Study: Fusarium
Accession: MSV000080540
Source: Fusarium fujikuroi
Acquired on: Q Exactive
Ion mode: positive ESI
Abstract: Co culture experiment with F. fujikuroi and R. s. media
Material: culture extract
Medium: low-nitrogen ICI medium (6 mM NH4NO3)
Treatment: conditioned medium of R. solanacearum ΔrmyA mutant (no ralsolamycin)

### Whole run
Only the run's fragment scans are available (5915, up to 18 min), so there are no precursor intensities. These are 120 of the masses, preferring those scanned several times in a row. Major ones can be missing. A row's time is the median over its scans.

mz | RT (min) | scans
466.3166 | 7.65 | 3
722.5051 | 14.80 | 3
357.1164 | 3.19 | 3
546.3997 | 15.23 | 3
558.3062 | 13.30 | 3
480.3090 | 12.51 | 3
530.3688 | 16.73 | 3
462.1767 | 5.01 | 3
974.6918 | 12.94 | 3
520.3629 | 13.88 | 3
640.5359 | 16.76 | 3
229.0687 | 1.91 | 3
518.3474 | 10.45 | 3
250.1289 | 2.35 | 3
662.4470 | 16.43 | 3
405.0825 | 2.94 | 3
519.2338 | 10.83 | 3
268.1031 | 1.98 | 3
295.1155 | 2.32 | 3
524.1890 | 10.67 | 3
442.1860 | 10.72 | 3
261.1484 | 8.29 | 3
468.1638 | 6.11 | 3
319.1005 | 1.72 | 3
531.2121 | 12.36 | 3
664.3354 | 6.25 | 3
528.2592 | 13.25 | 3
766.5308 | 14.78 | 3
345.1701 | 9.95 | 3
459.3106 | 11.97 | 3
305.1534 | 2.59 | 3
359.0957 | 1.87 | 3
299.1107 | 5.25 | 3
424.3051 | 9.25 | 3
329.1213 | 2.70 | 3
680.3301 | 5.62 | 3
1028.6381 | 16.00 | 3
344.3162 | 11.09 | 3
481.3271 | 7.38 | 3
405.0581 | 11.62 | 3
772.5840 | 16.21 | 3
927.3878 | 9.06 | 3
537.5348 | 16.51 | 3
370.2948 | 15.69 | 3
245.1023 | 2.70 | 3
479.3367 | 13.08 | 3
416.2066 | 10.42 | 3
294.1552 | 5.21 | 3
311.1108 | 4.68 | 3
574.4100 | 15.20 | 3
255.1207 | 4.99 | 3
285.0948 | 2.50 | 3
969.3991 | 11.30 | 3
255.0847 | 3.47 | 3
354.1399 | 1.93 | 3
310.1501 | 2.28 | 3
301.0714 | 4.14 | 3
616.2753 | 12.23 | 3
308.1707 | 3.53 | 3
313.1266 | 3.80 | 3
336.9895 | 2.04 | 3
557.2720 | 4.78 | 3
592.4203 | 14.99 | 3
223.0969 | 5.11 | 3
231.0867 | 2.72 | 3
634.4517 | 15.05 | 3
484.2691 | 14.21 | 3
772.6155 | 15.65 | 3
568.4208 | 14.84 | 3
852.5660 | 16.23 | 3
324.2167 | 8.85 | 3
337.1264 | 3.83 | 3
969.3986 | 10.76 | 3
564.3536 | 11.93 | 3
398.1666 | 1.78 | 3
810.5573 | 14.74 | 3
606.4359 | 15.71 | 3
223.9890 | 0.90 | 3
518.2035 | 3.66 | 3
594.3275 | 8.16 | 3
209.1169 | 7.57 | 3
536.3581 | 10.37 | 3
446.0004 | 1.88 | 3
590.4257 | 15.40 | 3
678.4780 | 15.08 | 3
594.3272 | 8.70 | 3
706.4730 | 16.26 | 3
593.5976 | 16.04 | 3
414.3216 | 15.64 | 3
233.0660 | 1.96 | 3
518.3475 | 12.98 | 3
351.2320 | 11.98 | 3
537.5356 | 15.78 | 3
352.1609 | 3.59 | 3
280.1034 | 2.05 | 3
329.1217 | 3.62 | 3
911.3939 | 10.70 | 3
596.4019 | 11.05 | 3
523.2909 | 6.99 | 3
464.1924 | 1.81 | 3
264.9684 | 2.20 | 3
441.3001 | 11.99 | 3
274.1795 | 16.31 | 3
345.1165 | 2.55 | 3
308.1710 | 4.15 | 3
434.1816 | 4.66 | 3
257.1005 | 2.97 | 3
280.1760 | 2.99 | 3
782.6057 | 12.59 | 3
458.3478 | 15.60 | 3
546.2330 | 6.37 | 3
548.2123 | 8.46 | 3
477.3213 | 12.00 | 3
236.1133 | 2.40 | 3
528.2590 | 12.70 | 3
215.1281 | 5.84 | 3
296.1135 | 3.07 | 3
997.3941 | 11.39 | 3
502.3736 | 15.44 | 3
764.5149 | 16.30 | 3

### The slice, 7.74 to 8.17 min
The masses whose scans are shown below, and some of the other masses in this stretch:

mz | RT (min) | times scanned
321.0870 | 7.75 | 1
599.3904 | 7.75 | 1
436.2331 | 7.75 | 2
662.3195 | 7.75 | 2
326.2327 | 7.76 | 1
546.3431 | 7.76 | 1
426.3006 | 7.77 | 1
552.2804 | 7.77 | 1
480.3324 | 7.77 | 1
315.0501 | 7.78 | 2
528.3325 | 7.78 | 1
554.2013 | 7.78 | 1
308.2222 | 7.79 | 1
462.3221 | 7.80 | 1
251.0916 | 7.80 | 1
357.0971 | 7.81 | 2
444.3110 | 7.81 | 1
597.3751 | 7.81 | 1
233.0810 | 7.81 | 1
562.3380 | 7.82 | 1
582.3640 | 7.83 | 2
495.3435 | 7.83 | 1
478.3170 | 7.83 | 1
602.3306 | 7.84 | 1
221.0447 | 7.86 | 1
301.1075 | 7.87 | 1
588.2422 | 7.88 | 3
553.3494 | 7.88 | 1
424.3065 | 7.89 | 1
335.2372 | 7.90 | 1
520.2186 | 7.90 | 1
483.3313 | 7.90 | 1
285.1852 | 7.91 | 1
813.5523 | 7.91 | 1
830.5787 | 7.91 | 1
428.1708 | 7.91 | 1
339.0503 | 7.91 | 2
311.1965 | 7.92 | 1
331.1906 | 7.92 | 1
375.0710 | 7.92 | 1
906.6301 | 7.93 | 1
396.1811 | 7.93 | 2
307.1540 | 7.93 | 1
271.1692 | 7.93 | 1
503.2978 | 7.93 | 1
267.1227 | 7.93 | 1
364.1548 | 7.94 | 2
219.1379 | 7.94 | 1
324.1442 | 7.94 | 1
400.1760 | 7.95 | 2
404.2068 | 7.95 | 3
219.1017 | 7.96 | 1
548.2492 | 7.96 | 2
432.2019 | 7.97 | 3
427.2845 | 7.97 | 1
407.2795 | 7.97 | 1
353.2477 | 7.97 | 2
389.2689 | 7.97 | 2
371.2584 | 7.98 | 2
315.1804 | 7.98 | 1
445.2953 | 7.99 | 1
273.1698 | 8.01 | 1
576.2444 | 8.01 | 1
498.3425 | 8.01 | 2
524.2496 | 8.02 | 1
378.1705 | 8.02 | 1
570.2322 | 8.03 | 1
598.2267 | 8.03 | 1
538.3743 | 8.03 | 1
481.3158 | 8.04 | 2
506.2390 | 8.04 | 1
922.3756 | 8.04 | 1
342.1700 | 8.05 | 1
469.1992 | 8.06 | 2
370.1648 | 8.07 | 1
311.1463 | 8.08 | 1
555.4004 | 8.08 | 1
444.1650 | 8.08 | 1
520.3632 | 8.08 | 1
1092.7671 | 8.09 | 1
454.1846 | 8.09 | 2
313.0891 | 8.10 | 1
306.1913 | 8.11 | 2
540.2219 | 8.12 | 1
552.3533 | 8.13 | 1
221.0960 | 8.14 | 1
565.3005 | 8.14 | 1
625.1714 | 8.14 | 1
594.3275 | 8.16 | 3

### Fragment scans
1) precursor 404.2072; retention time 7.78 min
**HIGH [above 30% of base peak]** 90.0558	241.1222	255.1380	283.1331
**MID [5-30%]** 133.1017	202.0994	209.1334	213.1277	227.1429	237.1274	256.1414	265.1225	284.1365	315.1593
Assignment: Likely formula C22H29NO6 ([M+H]+, ion C22H30NO6+).
Peak formulas, by exact mass:
  m/z 315.1593 C19H23O4+
  m/z 283.1331 C18H19O3+
  m/z 255.1380 C17H19O2+
  m/z 241.1222 C16H17O2+
  m/z 237.1274 C17H17O+
  m/z 227.1429 C16H19O+
  m/z 213.1277 C15H17O+
  m/z 209.1334 C16H17+
  m/z 202.0994 C13H14O2+•
  m/z 133.1017 C10H13+
  m/z 90.0558 C3H8NO2+

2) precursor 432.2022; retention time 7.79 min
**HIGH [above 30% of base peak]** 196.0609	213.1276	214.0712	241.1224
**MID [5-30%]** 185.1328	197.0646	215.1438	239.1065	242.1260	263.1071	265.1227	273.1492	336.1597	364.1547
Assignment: Reads as calcium adduct ion (CaC17H34N3O7+).

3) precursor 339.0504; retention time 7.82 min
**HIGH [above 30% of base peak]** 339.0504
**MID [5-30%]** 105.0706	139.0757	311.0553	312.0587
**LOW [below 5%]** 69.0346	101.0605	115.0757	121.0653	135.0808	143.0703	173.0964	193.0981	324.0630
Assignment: Fragments with one fitting formula: 135.0808 C9H11O+, 121.0653 C8H9O+, 115.0757 C6H11O2+, 105.0706 C8H9+, 101.0605 C5H9O2+. Candidate ion formulas, none certain: C18H11O7+, score 0.43.

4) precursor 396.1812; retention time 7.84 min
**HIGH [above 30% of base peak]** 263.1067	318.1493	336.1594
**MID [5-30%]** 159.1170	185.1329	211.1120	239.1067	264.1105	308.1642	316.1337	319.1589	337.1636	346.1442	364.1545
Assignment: The ion is C23H26NO5+.
Peak formulas, by exact mass:
  m/z 364.1545 C22H22NO4+
  m/z 346.1442 C22H20NO3+
  m/z 336.1594 C21H22NO3+
  m/z 319.1589 C21H21NO2+•
  m/z 318.1493 C21H20NO2+
  m/z 316.1337 C21H18NO2+
  m/z 263.1067 C18H15O2+
  m/z 239.1067 C16H15O2+
  m/z 211.1120 C15H15O+
  m/z 185.1329 C14H17+
  m/z 159.1170 C12H15+

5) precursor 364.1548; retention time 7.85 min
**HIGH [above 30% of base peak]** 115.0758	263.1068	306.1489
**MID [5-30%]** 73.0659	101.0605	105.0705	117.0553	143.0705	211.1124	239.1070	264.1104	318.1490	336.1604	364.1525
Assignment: The ion is C22H22NO4+.
Peak formulas, by exact mass:
  m/z 364.1525 precursor
  m/z 336.1604 C21H22NO3+
  m/z 318.1490 C21H20NO2+
  m/z 306.1489 C20H20NO2+
  m/z 263.1068 C18H15O2+
  m/z 239.1070 C16H15O2+
  m/z 211.1124 C15H15O+
  m/z 143.0705 C7H11O3+
  m/z 117.0553 C5H9O3+
  m/z 115.0758 C6H11O2+
  m/z 105.0705 C8H9+
  m/z 101.0605 C5H9O2+
  m/z 73.0659 C4H9O+

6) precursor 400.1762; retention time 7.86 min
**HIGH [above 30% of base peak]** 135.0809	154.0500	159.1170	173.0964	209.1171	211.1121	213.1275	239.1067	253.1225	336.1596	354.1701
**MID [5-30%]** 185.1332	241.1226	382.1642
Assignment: Best ion formula, uncertain: C22H26NO6+. Another ion of the same compound would help confirm this.
Peak formulas, by exact mass:
  m/z 354.1701 C21H24NO4+
  m/z 336.1596 C21H22NO3+
  m/z 253.1225 C17H17O2+
  m/z 241.1226 C16H17O2+
  m/z 239.1067 C16H15O2+
  m/z 213.1275 C15H17O+
  m/z 211.1121 C15H15O+
  m/z 209.1171 C12H17O3+
  m/z 185.1332 C14H17+
  m/z 173.0964 C12H13O+
  m/z 159.1170 C12H15+
  m/z 154.0500 C7H8NO3+
  m/z 135.0809 C9H11O+

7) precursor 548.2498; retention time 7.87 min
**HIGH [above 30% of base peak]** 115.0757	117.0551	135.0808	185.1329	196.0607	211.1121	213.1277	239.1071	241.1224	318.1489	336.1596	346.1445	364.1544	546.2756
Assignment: Fragments with one fitting formula: 135.0808 C9H11O+, 117.0551 C5H9O3+, 115.0757 C6H11O2+.

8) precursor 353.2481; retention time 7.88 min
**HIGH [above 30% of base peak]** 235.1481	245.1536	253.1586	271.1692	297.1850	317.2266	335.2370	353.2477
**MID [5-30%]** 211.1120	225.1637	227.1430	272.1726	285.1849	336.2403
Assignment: The ion is C24H33O2+. A better scan would help confirm this.
Peak formulas, by exact mass:
  m/z 353.2477 precursor
  m/z 335.2370 C24H31O+
  m/z 317.2266 C24H29+
  m/z 297.1850 C20H25O2+
  m/z 285.1849 C19H25O2+
  m/z 271.1692 C18H23O2+
  m/z 253.1586 C18H21O+
  m/z 245.1536 C16H21O2+
  m/z 235.1481 C18H19+
  m/z 227.1430 C16H19O+
  m/z 225.1637 C17H21+
  m/z 211.1120 C15H15O+

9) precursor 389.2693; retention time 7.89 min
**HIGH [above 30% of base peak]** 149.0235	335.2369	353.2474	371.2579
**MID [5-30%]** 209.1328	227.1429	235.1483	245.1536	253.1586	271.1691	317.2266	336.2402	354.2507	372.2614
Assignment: The ion is C24H37O4+. Class: Steroids and steroid derivatives.
Peak formulas, by exact mass:
  m/z 371.2579 C24H35O3+
  m/z 353.2474 C24H33O2+
  m/z 335.2369 C24H31O+
  m/z 317.2266 C24H29+
  m/z 271.1691 C18H23O2+
  m/z 245.1536 C16H21O2+
  m/z 227.1429 C16H19O+
  m/z 209.1328 C16H17+
  m/z 149.0235 C8H5O3+

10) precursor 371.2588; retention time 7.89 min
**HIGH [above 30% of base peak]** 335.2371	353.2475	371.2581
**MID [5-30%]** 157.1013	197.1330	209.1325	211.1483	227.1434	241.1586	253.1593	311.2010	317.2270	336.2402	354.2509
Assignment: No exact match. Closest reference: 12-Ketolithocholic acid, CC(CCC(=O)O)C1CCC2C3CCC4CC(O)CCC4(C)C3CC(=O)C12C ([M+H-H2O]+ 373.2737), shifted by -2.0157 (-H2). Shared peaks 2, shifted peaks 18. That gives C24H35O3+. The link is tentative.
Peak formulas, by exact mass:
  m/z 371.2581 precursor
  m/z 353.2475 C24H33O2+
  m/z 335.2371 C24H31O+
  m/z 317.2270 C24H29+
  m/z 253.1593 C18H21O+
  m/z 241.1586 C17H21O+
  m/z 227.1434 C16H19O+
  m/z 211.1483 C16H19+
  m/z 209.1325 C16H17+
  m/z 197.1330 C15H17+
  m/z 157.1013 C12H13+

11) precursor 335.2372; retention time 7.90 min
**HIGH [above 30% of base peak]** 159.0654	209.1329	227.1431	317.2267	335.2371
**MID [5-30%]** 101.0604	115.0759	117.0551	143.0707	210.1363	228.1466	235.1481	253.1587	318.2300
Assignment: The ion is C24H31O+. May be an in-source fragment.
Peak formulas, by exact mass:
  m/z 335.2371 precursor
  m/z 317.2267 C24H29+
  m/z 253.1587 C18H21O+
  m/z 235.1481 C18H19+
  m/z 227.1431 C16H19O+
  m/z 209.1329 C16H17+

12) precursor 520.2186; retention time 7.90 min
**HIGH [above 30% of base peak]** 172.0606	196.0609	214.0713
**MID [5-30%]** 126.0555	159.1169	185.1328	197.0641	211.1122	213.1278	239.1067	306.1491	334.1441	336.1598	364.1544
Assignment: Likely formula C26H33NO10 ([M+H]+, ion C26H34NO10+).
Peak formulas, by exact mass:
  m/z 364.1544 C19H24O7+•
  m/z 336.1598 C21H22NO3+
  m/z 306.1491 C20H20NO2+
  m/z 239.1067 C16H15O2+
  m/z 214.0713 C9H12NO5+
  m/z 213.1278 C15H17O+
  m/z 211.1122 C15H15O+
  m/z 196.0609 C9H10NO4+
  m/z 185.1328 C14H17+
  m/z 172.0606 C7H10NO4+
  m/z 159.1169 C12H15+
  m/z 126.0555 C6H8NO2+

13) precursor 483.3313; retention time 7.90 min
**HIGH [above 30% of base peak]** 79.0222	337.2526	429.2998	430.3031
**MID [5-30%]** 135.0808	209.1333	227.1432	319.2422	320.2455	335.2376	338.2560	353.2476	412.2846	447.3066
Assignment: Likely formula C27H46O7 ([M+H]+, ion C27H47O7+). Class: Steroids and steroid derivatives.
Peak formulas, by exact mass:
  m/z 429.2998 C27H41O4+
  m/z 412.2846 C23H40O6+•
  m/z 353.2476 C24H33O2+
  m/z 337.2526 C24H33O+
  m/z 335.2376 C24H31O+
  m/z 319.2422 C24H31+
  m/z 227.1432 C16H19O+
  m/z 209.1333 C16H17+
  m/z 135.0808 C9H11O+

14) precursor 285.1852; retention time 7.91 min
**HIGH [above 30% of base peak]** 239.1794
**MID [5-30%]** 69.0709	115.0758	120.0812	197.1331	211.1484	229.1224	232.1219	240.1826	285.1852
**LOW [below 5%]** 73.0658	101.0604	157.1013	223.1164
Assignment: The ion is C19H25O2+.
Peak formulas, by exact mass:
  m/z 285.1852 precursor
  m/z 239.1794 C18H23+
  m/z 229.1224 C15H17O2+
  m/z 211.1484 C16H19+
  m/z 197.1331 C15H17+
  m/z 157.1013 C12H13+
  m/z 115.0758 C6H11O2+
  m/z 101.0604 C5H9O2+
  m/z 73.0658 C4H9O+
  m/z 69.0709 C5H9+

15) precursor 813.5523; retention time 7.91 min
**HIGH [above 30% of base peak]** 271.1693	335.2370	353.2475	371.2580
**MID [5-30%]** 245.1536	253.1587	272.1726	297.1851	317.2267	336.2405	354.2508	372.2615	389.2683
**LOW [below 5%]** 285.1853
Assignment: The ion is C48H77O10+. Class: Steroids and steroid derivatives.
Peak formulas, by exact mass:
  m/z 389.2683 C24H37O4+
  m/z 371.2580 C24H35O3+
  m/z 353.2475 C24H33O2+
  m/z 335.2370 C24H31O+
  m/z 317.2267 C24H29+
  m/z 297.1851 C20H25O2+
  m/z 285.1853 C19H25O2+
  m/z 271.1693 C18H23O2+
  m/z 253.1587 C18H21O+
  m/z 245.1536 C16H21O2+

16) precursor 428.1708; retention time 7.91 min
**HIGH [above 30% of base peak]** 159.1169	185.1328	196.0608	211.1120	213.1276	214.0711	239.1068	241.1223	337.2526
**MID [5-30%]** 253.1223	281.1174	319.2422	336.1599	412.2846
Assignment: Candidate ion formulas, none certain: C23H26NO7+, score 0.75. Top candidate: [M+H]+ of C23H25NO7. Assuming C23H26NO7+: fragments: 336.1599 C21H22NO3+, 281.1174 C18H17O3+, 253.1223 C17H17O2+, 241.1223 C16H17O2+, 239.1068 C16H15O2+, 214.0711 C9H12NO5+, 213.1276 C15H17O+, 211.1120 C15H15O+, 196.0608 C9H10NO4+, 185.1328 C14H17+, 159.1169 C12H15+.

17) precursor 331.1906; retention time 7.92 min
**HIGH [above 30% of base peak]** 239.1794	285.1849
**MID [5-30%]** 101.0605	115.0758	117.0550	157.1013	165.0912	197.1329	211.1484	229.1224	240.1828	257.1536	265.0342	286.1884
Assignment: Likely formula C20H26O4 ([M+H]+, ion C20H27O4+).
Peak formulas, by exact mass:
  m/z 285.1849 C19H25O2+
  m/z 257.1536 C17H21O2+
  m/z 239.1794 C18H23+
  m/z 229.1224 C15H17O2+
  m/z 211.1484 C16H19+
  m/z 197.1329 C15H17+
  m/z 165.0912 C10H13O2+
  m/z 157.1013 C12H13+
  m/z 117.0550 C5H9O3+
  m/z 115.0758 C6H11O2+
  m/z 101.0605 C5H9O2+

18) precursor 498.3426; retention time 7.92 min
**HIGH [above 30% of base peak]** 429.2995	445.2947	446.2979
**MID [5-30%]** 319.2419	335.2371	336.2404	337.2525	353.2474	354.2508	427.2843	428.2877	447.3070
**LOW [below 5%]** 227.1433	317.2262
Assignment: Likely formula C27H44O7 ([M+NH4]+, ion C27H48NO7+). Class: Steroids and steroid derivatives.
Structure candidates for C27H44O7 [M+NH4]+, most likely first:
  CC(CCC(=O)OCC(O)CO)C1CCC2C3C(=O)CC4CC(O)CCC4(C)C3CC(O)C12C (in silico) (20%)
  none of these (80%)
Peak formulas, by exact mass:
  m/z 445.2947 C27H41O5+
  m/z 427.2843 C27H39O4+
  m/z 353.2474 C24H33O2+
  m/z 337.2525 C24H33O+
  m/z 335.2371 C24H31O+
  m/z 319.2419 C24H31+

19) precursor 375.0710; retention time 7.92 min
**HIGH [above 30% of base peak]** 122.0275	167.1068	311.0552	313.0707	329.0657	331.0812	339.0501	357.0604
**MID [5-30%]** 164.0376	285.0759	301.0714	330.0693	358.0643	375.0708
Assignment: The ion is C18H15O9+.
Peak formulas, by exact mass:
  m/z 375.0708 precursor
  m/z 357.0604 C18H13O8+
  m/z 339.0501 C18H11O7+
  m/z 331.0812 C17H15O7+
  m/z 329.0657 C17H13O7+
  m/z 313.0707 C17H13O6+
  m/z 311.0552 C17H11O6+
  m/z 301.0714 C16H13O6+
  m/z 285.0759 C16H13O5+

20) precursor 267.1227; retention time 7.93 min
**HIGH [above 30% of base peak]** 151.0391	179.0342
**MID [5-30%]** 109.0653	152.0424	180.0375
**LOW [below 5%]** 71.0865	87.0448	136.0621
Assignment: Likely formula C14H18O5 ([M+H]+, ion C14H19O5+).
Peak formulas, by exact mass:
  m/z 179.0342 C9H7O4+
  m/z 151.0391 C8H7O3+
  m/z 109.0653 C7H9O+

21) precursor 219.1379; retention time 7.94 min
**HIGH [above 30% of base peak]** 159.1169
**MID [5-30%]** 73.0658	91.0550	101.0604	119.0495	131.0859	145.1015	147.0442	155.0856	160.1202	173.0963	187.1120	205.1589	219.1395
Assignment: The ion is C14H19O2+.
Peak formulas, by exact mass:
  m/z 219.1395 precursor
  m/z 187.1120 C13H15O+
  m/z 173.0963 C12H13O+
  m/z 159.1169 C12H15+
  m/z 155.0856 C12H11+
  m/z 147.0442 C9H7O2+
  m/z 145.1015 C11H13+
  m/z 131.0859 C10H11+
  m/z 119.0495 C8H7O+
  m/z 101.0604 C5H9O2+
  m/z 91.0550 C7H7+
  m/z 73.0658 C4H9O+

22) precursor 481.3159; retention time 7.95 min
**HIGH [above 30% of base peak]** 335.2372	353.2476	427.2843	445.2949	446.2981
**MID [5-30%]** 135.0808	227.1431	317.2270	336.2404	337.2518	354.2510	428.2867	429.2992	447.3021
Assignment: Appears at about the same time as scan 18, and together they fit one molecule, C27H44O7, as [M+NH4]+ there and [M+H]+ here. So this ion is probably C27H45O7+.
Peak formulas, by exact mass:
  m/z 445.2949 C27H41O5+
  m/z 427.2843 C27H39O4+
  m/z 353.2476 C24H33O2+
  m/z 335.2372 C24H31O+
  m/z 317.2270 C24H29+
  m/z 227.1431 C16H19O+
  m/z 135.0808 C9H11O+

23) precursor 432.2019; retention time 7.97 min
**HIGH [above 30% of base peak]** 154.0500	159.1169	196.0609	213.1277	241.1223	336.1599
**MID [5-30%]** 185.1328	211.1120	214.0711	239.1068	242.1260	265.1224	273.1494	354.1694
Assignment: Reads as calcium adduct ion (CaC17H34N3O7+).

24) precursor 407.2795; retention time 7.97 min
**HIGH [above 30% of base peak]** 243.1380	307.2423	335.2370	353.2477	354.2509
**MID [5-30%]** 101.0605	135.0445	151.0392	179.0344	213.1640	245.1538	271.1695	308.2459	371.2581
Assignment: [M+H]+ of C24H38O5. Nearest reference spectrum 3-alpha-7-beta-12-keto, CC(CCC(=O)O)C1CCC2C3C(O)CC4CC(O)CCC4(C)C3CC(=O)C12C; the fit is partial, so an isomer is as likely. Compound class: Lipids and lipid-like molecules / Steroids and steroid derivatives.
Peak formulas, by exact mass:
  m/z 371.2581 C24H35O3+
  m/z 353.2477 C24H33O2+
  m/z 335.2370 C24H31O+
  m/z 307.2423 C23H31+
  m/z 245.1538 C16H21O2+
  m/z 213.1640 C16H21+

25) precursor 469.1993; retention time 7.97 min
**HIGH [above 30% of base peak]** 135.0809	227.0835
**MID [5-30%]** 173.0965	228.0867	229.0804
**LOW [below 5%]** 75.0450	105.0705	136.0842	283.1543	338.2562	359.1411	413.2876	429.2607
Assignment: Fragments with one fitting formula: 135.0809 C9H11O+. Candidate ion formulas, none certain: C22H33N2O7S+, score 0.35.

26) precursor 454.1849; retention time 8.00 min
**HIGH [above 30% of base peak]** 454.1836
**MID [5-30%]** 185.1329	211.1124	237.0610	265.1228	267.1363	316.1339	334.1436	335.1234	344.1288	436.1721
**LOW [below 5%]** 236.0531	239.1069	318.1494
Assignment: Candidate ion formulas, none certain: C17H32N3O9S+, score 0.21.

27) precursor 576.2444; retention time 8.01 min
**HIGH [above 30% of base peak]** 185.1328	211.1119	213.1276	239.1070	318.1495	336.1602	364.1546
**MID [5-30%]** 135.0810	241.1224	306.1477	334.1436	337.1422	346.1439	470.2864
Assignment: Likely formula C29H37NO11 ([M+H]+, ion C29H38NO11+).
Peak formulas, by exact mass:
  m/z 364.1546 C22H22NO4+
  m/z 346.1439 C19H22O6+•
  m/z 336.1602 C21H22NO3+
  m/z 334.1436 C21H20NO3+
  m/z 318.1495 C21H20NO2+
  m/z 306.1477 C17H22O5+•
  m/z 241.1224 C16H17O2+
  m/z 239.1070 C16H15O2+
  m/z 213.1276 C15H17O+
  m/z 211.1119 C15H15O+
  m/z 185.1328 C14H17+
  m/z 135.0810 C9H11O+

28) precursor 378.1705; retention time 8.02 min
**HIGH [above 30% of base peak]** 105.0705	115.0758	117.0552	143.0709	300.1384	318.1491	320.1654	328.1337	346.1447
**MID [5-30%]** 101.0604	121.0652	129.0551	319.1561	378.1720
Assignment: Best ion formula, uncertain: C23H24NO4+.
Peak formulas, by exact mass:
  m/z 378.1720 precursor
  m/z 346.1447 C22H20NO3+
  m/z 328.1337 C22H18NO2+
  m/z 320.1654 C21H22NO2+
  m/z 318.1491 C21H20NO2+
  m/z 300.1384 C21H18NO+
  m/z 143.0709 C7H11O3+
  m/z 129.0551 C6H9O3+
  m/z 121.0652 C8H9O+
  m/z 117.0552 C5H9O3+
  m/z 115.0758 C6H11O2+
  m/z 105.0705 C8H9+
  m/z 101.0604 C5H9O2+

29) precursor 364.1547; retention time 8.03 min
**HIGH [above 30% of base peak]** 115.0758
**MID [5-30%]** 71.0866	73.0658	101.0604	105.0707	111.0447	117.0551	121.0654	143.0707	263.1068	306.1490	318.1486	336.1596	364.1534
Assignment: Best ion formula, uncertain: C22H22NO4+. A better scan would help confirm this.
Peak formulas, by exact mass:
  m/z 364.1534 precursor
  m/z 336.1596 C21H22NO3+
  m/z 306.1490 C20H20NO2+
  m/z 263.1068 C18H15O2+
  m/z 143.0707 C7H11O3+
  m/z 121.0654 C8H9O+
  m/z 117.0551 C5H9O3+
  m/z 115.0758 C6H11O2+
  m/z 111.0447 C6H7O2+
  m/z 105.0707 C8H9+
  m/z 101.0604 C5H9O2+
  m/z 73.0658 C4H9O+
  m/z 71.0866 C5H11+

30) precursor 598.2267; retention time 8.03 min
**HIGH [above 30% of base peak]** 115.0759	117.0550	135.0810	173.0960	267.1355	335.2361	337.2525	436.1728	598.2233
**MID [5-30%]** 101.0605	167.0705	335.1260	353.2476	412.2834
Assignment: Fragments with one fitting formula: 135.0810 C9H11O+, 117.0550 C5H9O3+, 115.0759 C6H11O2+, 101.0605 C5H9O2+.

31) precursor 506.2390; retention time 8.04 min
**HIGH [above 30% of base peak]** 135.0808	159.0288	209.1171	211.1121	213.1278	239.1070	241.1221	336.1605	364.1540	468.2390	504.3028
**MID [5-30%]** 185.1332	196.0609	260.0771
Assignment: Best ion formula, uncertain: C26H36NO9+. A better scan would help confirm this.
Peak formulas, by exact mass:
  m/z 364.1540 C19H24O7+•
  m/z 260.0771 C10H14NO7+
  m/z 239.1070 C16H15O2+
  m/z 213.1278 C15H17O+
  m/z 211.1121 C15H15O+
  m/z 209.1171 C12H17O3+
  m/z 196.0609 C9H10NO4+
  m/z 185.1332 C14H17+
  m/z 159.0288 C6H7O5+
  m/z 135.0808 C9H11O+

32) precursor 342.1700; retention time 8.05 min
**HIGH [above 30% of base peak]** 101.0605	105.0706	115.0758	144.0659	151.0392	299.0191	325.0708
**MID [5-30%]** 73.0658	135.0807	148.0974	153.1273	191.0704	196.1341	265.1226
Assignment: Best ion formula, uncertain: C20H24NO4+.
Peak formulas, by exact mass:
  m/z 265.1226 C18H17O2+
  m/z 196.1341 C11H18NO2+
  m/z 191.0704 C11H11O3+
  m/z 153.1273 C10H17O+
  m/z 151.0392 C8H7O3+
  m/z 135.0807 C9H11O+
  m/z 115.0758 C6H11O2+
  m/z 105.0706 C8H9+
  m/z 101.0605 C5H9O2+
  m/z 73.0658 C4H9O+

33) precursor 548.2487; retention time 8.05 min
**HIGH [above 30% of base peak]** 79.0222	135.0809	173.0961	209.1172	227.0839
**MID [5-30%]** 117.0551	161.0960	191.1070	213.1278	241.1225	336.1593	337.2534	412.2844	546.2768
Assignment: Best ion formula, uncertain: C28H38NO10+.
Peak formulas, by exact mass:
  m/z 337.2534 C24H33O+
  m/z 336.1593 C21H22NO3+
  m/z 241.1225 C16H17O2+
  m/z 213.1278 C15H17O+
  m/z 209.1172 C12H17O3+
  m/z 191.1070 C12H15O2+
  m/z 173.0961 C12H13O+
  m/z 161.0960 C11H13O+
  m/z 135.0809 C9H11O+
  m/z 117.0551 C5H9O3+

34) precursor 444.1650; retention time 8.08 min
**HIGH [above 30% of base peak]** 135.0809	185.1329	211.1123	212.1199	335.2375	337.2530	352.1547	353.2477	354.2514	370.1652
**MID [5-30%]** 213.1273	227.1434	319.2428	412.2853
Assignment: Best ion formula, uncertain: C23H26NO8+.
Peak formulas, by exact mass:
  m/z 370.1652 C21H24NO5+
  m/z 352.1547 C21H22NO4+
  m/z 227.1434 C16H19O+
  m/z 213.1273 C15H17O+
  m/z 212.1199 C15H16O+•
  m/z 211.1123 C15H15O+
  m/z 185.1329 C14H17+
  m/z 135.0809 C9H11O+

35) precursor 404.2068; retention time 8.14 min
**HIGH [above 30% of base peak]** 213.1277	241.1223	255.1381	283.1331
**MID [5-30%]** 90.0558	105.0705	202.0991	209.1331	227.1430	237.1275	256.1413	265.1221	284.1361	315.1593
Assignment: Likely formula C22H29NO6 ([M+H]+, ion C22H30NO6+).
Peak formulas, by exact mass:
  m/z 315.1593 C19H23O4+
  m/z 283.1331 C18H19O3+
  m/z 255.1381 C17H19O2+
  m/z 241.1223 C16H17O2+
  m/z 237.1275 C17H17O+
  m/z 227.1430 C16H19O+
  m/z 213.1277 C15H17O+
  m/z 209.1331 C16H17+
  m/z 202.0991 C13H14O2+•
  m/z 105.0705 C8H9+
  m/z 90.0558 C3H8NO2+

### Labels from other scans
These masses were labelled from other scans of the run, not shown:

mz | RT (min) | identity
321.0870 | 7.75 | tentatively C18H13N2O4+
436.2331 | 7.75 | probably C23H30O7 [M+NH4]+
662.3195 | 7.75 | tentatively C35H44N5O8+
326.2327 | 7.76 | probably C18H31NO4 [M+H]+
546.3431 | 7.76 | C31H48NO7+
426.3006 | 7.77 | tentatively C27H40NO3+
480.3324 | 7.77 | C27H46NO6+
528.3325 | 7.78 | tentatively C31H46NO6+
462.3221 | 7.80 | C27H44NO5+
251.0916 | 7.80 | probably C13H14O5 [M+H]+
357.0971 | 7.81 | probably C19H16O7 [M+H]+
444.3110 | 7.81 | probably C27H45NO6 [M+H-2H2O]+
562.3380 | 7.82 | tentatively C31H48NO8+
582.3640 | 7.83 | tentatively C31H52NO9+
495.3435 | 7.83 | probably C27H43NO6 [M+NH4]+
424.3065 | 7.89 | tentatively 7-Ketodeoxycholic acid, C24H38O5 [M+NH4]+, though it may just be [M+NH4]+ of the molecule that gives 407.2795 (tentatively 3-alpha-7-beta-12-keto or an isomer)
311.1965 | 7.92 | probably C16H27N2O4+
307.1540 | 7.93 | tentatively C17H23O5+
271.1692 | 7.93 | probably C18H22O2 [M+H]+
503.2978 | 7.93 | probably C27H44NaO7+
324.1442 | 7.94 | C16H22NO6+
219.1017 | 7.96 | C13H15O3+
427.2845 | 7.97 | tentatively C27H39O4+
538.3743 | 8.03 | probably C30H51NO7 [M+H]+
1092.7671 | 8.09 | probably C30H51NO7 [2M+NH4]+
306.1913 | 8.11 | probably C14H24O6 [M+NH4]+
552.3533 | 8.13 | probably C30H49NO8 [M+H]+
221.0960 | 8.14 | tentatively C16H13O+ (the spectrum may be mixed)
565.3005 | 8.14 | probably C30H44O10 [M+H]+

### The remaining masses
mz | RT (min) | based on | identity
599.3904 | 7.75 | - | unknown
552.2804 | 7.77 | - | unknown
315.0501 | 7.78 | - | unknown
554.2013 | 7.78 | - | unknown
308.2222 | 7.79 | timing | probably [M+H-H2O]+ of the molecule that gives 326.2327 (C18H31NO4)
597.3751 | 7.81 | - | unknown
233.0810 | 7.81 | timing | probably [M+H-H2O]+ of the molecule that gives 251.0916 (C13H14O5)
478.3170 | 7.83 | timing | probably [M+H]+ of the molecule that gives 495.3435 (C27H43NO6)
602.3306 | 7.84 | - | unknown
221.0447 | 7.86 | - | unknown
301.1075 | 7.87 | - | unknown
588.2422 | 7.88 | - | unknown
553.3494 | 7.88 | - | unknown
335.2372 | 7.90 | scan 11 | probably C24H31O+
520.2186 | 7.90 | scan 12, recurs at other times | probably C26H33NO10 [M+H]+ (perhaps background, or a peak's tail)
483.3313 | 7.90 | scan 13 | probably C27H46O7 [M+H]+
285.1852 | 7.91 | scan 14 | C19H25O2+
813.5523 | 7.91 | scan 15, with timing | probably [2M+H]+ of the molecule that gives 407.2795 (tentatively 3-alpha-7-beta-12-keto or an isomer)
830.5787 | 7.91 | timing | probably [2M+NH4]+ of the molecule that gives 407.2795 (tentatively 3-alpha-7-beta-12-keto or an isomer)
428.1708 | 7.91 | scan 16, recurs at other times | unknown (perhaps background, or a peak's tail)
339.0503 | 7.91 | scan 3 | unknown
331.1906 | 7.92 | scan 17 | probably C20H26O4 [M+H]+
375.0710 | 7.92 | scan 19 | C18H15O9+
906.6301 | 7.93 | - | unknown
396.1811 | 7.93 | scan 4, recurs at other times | C23H26NO5+ (perhaps background, or a peak's tail)
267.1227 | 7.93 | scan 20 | probably C14H18O5 [M+H]+
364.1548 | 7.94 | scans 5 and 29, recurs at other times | C22H22NO4+ (perhaps background, or a peak's tail)
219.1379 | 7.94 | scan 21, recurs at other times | C14H19O2+ (perhaps background, or a peak's tail)
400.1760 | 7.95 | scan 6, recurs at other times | tentatively C22H26NO6+ (perhaps background, or a peak's tail)
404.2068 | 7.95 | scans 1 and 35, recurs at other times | probably C22H29NO6 [M+H]+ (perhaps background, or a peak's tail)
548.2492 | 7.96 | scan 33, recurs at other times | tentatively C28H38NO10+ (perhaps background, or a peak's tail)
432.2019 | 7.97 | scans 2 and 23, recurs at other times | probably a calcium adduct ion (perhaps background, or a peak's tail)
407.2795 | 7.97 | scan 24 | tentatively 3-alpha-7-beta-12-keto or an isomer, C24H38O5 [M+H]+
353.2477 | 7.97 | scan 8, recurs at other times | probably C24H33O2+ (perhaps background, or a peak's tail)
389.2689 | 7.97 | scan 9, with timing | probably [M+H-H2O]+ of the molecule that gives 407.2795 (tentatively 3-alpha-7-beta-12-keto or an isomer)
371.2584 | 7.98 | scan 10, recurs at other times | C24H35O3+ (perhaps background, or a peak's tail)
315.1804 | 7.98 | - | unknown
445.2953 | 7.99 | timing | probably [M+H-2H2O]+ of the molecule that gives 481.3158 (C27H44O7)
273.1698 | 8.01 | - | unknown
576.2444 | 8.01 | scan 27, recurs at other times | probably C29H37NO11 [M+H]+ (perhaps background, or a peak's tail)
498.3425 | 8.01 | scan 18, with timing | probably [M+NH4]+ of the molecule that gives 481.3158 (C27H44O7)
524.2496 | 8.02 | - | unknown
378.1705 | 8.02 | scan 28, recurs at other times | tentatively C23H24NO4+ (perhaps background, or a peak's tail)
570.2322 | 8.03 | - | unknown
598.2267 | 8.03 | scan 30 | unknown
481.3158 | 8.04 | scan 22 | probably C27H44O7 [M+H]+
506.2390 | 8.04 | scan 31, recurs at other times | tentatively C26H36NO9+ (perhaps background, or a peak's tail)
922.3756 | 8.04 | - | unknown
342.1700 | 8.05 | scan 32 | tentatively C20H24NO4+
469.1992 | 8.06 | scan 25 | unknown
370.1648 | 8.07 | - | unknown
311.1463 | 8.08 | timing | probably [M+Na]+ of the molecule that gives 306.1913 (C14H24O6)
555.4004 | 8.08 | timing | probably [M+NH4]+ of the molecule that gives 538.3743 (C30H51NO7)
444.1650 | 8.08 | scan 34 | tentatively C23H26NO8+
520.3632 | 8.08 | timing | probably [M+H-H2O]+ of the molecule that gives 538.3743 (C30H51NO7)
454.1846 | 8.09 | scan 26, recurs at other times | unknown (perhaps background, or a peak's tail)
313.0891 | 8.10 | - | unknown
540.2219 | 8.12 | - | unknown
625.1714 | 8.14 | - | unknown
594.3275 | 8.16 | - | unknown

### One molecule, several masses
- At 7.76 min, 2 masses probably come from one molecule, C18H31NO4: 326.2327 [M+H]+ and 308.2222 [M+H-H2O]+.
- At 7.80 min, 2 masses probably come from one molecule, C13H14O5: 251.0916 [M+H]+ and 233.0810 [M+H-H2O]+.
- At 7.83 min, 2 masses probably come from one molecule, C27H43NO6: 495.3435 [M+NH4]+ and 478.3170 [M+H]+.
- At 7.97 min, 4 masses probably come from one molecule, tentatively 3-alpha-7-beta-12-keto or an isomer (C24H38O5): 407.2795 [M+H]+, 389.2689 [M+H-H2O]+, 813.5523 [2M+H]+ and 830.5787 [2M+NH4]+.
- At 8.03 min, 3 masses probably come from one molecule, C30H51NO7: 538.3743 [M+H]+, 555.4004 [M+NH4]+ and 520.3632 [M+H-H2O]+.
- At 8.04 min, 3 masses probably come from one molecule, C27H44O7: 481.3158 [M+H]+, 498.3425 [M+NH4]+ and 445.2953 [M+H-2H2O]+.
- At 8.11 min, 2 masses probably come from one molecule, C14H24O6: 306.1913 [M+NH4]+ and 311.1463 [M+Na]+.